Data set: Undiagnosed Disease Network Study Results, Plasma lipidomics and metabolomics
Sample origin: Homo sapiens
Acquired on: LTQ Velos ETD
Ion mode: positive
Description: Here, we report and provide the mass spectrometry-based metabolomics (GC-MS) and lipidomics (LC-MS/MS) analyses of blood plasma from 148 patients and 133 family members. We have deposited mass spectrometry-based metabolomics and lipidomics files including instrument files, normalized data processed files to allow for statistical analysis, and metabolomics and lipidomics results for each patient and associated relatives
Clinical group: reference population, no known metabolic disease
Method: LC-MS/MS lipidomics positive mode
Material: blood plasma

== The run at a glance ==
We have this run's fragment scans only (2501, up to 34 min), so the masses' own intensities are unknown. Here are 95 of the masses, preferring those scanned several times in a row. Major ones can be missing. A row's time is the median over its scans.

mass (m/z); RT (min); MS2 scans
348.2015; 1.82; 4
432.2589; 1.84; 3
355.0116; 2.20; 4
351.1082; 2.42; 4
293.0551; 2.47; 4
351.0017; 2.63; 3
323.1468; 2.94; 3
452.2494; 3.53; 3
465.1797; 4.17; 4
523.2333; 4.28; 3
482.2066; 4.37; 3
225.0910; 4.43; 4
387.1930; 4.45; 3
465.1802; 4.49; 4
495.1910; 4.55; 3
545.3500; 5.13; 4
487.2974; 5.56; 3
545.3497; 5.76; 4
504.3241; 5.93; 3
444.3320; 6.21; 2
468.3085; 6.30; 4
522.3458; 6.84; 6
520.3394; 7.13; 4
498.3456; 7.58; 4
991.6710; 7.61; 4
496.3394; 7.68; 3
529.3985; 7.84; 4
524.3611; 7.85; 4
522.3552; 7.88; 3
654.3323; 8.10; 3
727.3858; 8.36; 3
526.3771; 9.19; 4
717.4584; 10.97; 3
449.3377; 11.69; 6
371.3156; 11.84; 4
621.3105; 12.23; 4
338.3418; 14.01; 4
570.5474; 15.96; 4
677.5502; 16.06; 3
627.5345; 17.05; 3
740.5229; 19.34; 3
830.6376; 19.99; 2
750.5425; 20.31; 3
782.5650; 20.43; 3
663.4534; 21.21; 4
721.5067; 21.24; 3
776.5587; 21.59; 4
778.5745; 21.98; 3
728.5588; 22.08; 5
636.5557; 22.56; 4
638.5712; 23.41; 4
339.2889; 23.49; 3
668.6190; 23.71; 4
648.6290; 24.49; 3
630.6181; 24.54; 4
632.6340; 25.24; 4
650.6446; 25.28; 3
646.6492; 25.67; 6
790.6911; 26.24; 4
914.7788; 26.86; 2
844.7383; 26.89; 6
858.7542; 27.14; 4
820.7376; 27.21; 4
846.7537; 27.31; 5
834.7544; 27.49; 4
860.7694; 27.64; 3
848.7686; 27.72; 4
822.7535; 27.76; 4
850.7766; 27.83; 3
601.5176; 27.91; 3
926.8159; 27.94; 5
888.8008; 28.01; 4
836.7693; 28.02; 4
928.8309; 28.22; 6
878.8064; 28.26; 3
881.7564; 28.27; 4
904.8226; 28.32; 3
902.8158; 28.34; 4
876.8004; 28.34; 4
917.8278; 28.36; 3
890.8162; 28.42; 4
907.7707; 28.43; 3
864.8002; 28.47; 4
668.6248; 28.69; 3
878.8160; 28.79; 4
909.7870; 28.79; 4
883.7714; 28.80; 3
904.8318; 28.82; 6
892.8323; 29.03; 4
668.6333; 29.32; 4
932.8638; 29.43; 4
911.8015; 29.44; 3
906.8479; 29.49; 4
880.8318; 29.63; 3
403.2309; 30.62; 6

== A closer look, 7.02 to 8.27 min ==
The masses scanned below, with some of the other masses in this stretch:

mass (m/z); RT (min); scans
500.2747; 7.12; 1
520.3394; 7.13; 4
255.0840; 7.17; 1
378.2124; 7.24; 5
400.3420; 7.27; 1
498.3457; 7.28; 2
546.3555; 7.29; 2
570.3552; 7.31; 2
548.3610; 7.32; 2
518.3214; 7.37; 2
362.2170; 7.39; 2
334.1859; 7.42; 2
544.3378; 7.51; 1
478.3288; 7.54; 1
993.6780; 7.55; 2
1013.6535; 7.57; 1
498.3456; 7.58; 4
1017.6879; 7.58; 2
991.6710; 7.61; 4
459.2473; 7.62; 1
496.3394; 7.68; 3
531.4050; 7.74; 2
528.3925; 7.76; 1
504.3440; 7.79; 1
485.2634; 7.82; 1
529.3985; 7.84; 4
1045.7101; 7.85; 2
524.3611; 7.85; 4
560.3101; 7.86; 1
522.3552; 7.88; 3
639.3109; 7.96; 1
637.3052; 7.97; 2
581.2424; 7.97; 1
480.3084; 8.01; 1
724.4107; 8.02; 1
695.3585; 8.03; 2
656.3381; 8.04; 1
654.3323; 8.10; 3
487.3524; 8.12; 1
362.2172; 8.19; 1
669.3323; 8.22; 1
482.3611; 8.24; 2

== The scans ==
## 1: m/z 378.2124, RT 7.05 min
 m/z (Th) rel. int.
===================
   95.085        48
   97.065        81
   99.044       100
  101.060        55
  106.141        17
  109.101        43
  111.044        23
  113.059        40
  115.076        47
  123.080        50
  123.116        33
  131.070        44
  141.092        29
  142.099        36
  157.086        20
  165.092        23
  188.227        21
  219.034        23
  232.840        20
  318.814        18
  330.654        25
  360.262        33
Ion formula probably C17H32NO8+. This scan alone may not settle the call. Confidence 0.74.
Peaks: 95.085: C7H11+; 97.065: C6H9O+; 99.044: C5H7O2+; 101.060: C5H9O2+; 109.101: C8H13+; 111.044: C6H7O2+; 113.059: C6H9O2+; 115.076: C6H11O2+; 123.080: C8H11O+; 123.116: C9H15+; 131.070: C6H11O3+; 157.086: C8H13O3+; 165.092: C10H13O2+

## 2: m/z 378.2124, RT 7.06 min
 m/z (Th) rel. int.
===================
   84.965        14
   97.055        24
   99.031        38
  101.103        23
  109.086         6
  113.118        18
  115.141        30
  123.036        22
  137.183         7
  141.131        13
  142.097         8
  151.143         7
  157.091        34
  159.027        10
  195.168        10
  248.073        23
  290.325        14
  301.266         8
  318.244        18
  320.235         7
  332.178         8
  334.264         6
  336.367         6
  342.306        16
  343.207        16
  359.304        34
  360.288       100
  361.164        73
Ion formula probably C17H32NO8+. This scan alone may not settle the call.

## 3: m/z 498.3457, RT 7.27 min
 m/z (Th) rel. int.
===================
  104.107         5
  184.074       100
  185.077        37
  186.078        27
Ion formula probably C24H51NO7P+. The selected precursor is its M+2 isotope peak. Confidence 0.86.

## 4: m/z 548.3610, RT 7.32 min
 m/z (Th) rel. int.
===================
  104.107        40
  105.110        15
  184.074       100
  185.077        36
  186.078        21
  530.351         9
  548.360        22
A weak lead: LPC 20:3, C28H52NO7P, [M+H]+. The selected precursor is its M+2 isotope peak. Confidence 0.56.

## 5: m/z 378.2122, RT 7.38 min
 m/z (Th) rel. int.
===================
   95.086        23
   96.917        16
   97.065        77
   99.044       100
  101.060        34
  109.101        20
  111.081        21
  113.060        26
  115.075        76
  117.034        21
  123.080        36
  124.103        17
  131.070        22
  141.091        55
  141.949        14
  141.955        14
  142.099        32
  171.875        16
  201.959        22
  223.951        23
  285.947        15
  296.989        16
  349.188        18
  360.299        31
Ion formula probably C17H32NO8+. This spectrum alone may not be enough to confirm it. Confidence 0.64.
Peaks: 95.086: C7H11+; 97.065: C6H9O+; 99.044: C5H7O2+; 101.060: C5H9O2+; 109.101: C8H13+; 111.081: C7H11O+; 113.060: C6H9O2+; 115.075: C6H11O2+; 117.034: C8H5O+; 123.080: C8H11O+; 131.070: C6H11O3+; 141.091: C8H13O2+

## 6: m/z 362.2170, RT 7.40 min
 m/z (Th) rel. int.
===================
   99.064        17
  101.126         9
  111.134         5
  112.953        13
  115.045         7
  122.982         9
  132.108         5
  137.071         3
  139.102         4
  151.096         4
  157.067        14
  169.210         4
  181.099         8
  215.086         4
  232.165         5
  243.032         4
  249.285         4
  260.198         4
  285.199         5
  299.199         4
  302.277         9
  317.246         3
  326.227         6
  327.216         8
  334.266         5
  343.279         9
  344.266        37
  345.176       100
Ion formula C17H32NO7+; adduct and structure open. This scan alone may not settle the call.

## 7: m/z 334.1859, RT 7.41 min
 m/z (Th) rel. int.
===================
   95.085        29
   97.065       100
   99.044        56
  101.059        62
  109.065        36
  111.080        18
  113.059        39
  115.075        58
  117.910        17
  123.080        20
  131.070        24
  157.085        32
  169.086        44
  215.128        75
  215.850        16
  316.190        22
C15H28NO7+; most likely C15H24O7 as [M+NH4]+. No structure assigned. This scan alone may not settle the call. Confidence 0.75.
Peaks: 95.085: C7H11+; 97.065: C6H9O+; 99.044: C5H7O2+; 101.059: C5H9O2+; 109.065: C7H9O+; 111.080: C7H11O+; 113.059: C6H9O2+; 115.075: C6H11O2+; 123.080: C8H11O+; 131.070: C6H11O3+; 157.085: C8H13O3+ (C7H15NO4 lost); 169.086: C9H13O3+ (C6H15NO4 lost); 215.128: C11H19O4+ (C4H9NO3 lost)

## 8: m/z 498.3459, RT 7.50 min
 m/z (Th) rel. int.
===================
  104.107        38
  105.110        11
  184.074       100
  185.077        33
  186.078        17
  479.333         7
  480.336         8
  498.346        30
Ion formula C24H51NO7P+; adduct and structure open. Confidence 0.94. Class: Glycerophospholipids. The selected precursor is its M+2 isotope peak.

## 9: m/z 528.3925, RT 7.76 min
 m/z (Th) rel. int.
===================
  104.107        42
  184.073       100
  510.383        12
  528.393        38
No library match. Ranked ion formulas (unconfirmed): C28H55N3O4P+ 0.14. Mass differences fit H2O to 510.383. Low-mass fragments fit 104.107 C5H14NO+. Often a marker: 104.107 (choline); isomers are possible.

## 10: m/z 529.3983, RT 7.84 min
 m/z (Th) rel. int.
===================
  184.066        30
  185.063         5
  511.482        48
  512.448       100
Ion formula probably C32H53N2O4+. This scan alone may not settle the call. Much of the strong signal is not assigned to this ion.

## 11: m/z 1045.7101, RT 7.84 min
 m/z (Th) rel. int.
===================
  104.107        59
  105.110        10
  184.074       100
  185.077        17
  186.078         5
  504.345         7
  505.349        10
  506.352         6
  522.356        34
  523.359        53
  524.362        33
Ion formula C52H105N2O14P2+; adduct and structure open. The selected precursor is its M+2 isotope peak. Confidence 0.96.

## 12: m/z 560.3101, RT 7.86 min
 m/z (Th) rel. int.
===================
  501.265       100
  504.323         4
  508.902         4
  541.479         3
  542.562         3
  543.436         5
Ion formula C26H52KNO7P+; adduct and structure open. This scan alone may not settle the call.

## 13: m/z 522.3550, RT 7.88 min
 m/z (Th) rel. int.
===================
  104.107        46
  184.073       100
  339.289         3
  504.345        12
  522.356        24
LPC 18:1, C26H52NO7P, [M+H]+; lysophosphatidylcholine by its class-specific fragments.
Peaks: 104.107: C5H14NO+; 184.073: C5H15NO4P+; 504.345: C26H51NO6P+ (H2O lost); 522.356: C26H53NO7P+ (precursor)

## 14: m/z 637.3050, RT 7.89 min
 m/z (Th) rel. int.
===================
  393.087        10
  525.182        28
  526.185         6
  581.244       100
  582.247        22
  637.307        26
Ion formula probably C33H51O8P2+. Confidence 0.58.
Peaks: 393.087: C15H23O8P2+; 525.182: C25H35O8P2+ (C8H16 lost); 581.244: C29H43O8P2+ (C4H8 lost); 637.307: C33H51O8P2+ (precursor)
Possible structures for C33H50O8P2 [M+H]+ (probability): CC(C)(C)c1ccc(OP2(=O)OCC3(CO2)COP(=O)(Oc2ccc(C(C)(C)C)cc2C(C)(C)C)OC3)c(C(C)(C)C)c1, p=0.47; something else, p=0.53

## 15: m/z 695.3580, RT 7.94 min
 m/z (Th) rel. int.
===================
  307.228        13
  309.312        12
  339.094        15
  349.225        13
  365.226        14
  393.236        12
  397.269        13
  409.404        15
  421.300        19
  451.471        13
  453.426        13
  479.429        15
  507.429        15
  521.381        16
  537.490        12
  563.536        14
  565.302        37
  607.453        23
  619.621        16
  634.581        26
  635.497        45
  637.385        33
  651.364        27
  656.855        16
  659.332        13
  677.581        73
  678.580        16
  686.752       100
Ion formula probably C35H57N2O8P2+. Another ion of the same compound would help confirm this.

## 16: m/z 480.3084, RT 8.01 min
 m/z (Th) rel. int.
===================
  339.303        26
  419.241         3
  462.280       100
Ion formula probably C23H47NO7P+. This scan alone may not settle the call. Much of the strong signal is not assigned to this ion.

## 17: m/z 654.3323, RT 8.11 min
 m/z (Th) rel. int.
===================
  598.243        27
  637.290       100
Ion formula probably C33H54NO8P2+. This scan alone may not settle the call.

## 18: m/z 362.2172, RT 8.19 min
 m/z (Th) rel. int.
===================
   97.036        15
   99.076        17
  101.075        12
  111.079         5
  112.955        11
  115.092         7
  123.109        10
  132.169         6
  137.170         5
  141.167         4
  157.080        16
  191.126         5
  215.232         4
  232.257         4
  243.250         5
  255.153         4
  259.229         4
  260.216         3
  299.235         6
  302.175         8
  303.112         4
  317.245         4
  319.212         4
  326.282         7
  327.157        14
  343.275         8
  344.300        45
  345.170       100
Ion formula C17H32NO7+; adduct and structure open. This scan alone may not settle the call.

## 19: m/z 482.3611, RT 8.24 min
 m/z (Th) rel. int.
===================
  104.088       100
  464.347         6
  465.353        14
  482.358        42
Ion formula C24H53NO6P+; adduct and structure open. This scan alone may not settle the call.

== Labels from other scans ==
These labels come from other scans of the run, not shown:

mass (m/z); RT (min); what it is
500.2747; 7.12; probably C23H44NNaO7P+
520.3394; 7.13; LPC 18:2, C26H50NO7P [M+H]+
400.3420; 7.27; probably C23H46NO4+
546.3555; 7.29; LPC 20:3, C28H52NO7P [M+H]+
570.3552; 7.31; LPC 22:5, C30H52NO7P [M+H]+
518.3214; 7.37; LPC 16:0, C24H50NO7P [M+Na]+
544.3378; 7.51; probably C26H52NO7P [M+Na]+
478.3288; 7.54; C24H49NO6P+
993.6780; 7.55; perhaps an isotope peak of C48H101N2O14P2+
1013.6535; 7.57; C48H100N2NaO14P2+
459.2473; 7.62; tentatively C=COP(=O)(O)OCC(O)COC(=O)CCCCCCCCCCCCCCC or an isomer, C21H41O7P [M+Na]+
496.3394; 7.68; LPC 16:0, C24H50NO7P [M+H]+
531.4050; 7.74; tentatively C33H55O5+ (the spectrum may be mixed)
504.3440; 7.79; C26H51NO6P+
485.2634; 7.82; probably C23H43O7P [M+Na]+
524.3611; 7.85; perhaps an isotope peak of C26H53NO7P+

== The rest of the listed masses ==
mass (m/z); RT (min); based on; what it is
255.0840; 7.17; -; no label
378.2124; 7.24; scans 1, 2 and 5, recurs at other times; tentatively C17H32NO8+ (perhaps background, or a peak's tail)
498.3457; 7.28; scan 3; perhaps an isotope peak of C24H51NO7P+
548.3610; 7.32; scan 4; perhaps an isotope peak of C28H53NO7P+
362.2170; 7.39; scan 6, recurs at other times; probably C17H32NO7+ (perhaps background, or a peak's tail)
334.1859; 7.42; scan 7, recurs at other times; probably C15H24O7 [M+NH4]+ (perhaps background, or a peak's tail)
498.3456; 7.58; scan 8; perhaps an isotope peak of C24H51NO7P+
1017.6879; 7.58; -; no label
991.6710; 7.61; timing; probably [2M+H]+ of the molecule that gives 496.3394 (LPC 16:0)
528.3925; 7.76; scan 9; no label
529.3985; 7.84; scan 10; tentatively C32H53N2O4+ (the spectrum may be mixed)
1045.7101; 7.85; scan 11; perhaps an isotope peak of C52H105N2O14P2+
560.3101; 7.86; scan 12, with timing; probably [M+K]+ of the molecule that gives 522.3552 (LPC 18:1)
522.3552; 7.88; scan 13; LPC 18:1, C26H52NO7P [M+H]+
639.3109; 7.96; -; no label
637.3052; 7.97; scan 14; tentatively C33H51O8P2+
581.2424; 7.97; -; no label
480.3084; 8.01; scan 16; tentatively C23H47NO7P+ (the spectrum may be mixed)
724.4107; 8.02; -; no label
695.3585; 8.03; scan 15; tentatively C35H57N2O8P2+
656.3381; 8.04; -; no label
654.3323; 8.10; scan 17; tentatively C33H54NO8P2+
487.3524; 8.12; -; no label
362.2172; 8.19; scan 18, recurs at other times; probably C17H32NO7+ (perhaps background, or a peak's tail)
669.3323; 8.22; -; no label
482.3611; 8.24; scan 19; probably C24H53NO6P+

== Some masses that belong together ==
- At 7.68 min, 2 masses probably come from one molecule, LPC 16:0 (C24H50NO7P): 496.3394 [M+H]+ and 991.6710 [2M+H]+.
- At 7.88 min, 2 masses probably come from one molecule, LPC 18:1 (C26H52NO7P): 522.3552 [M+H]+ and 560.3101 [M+K]+.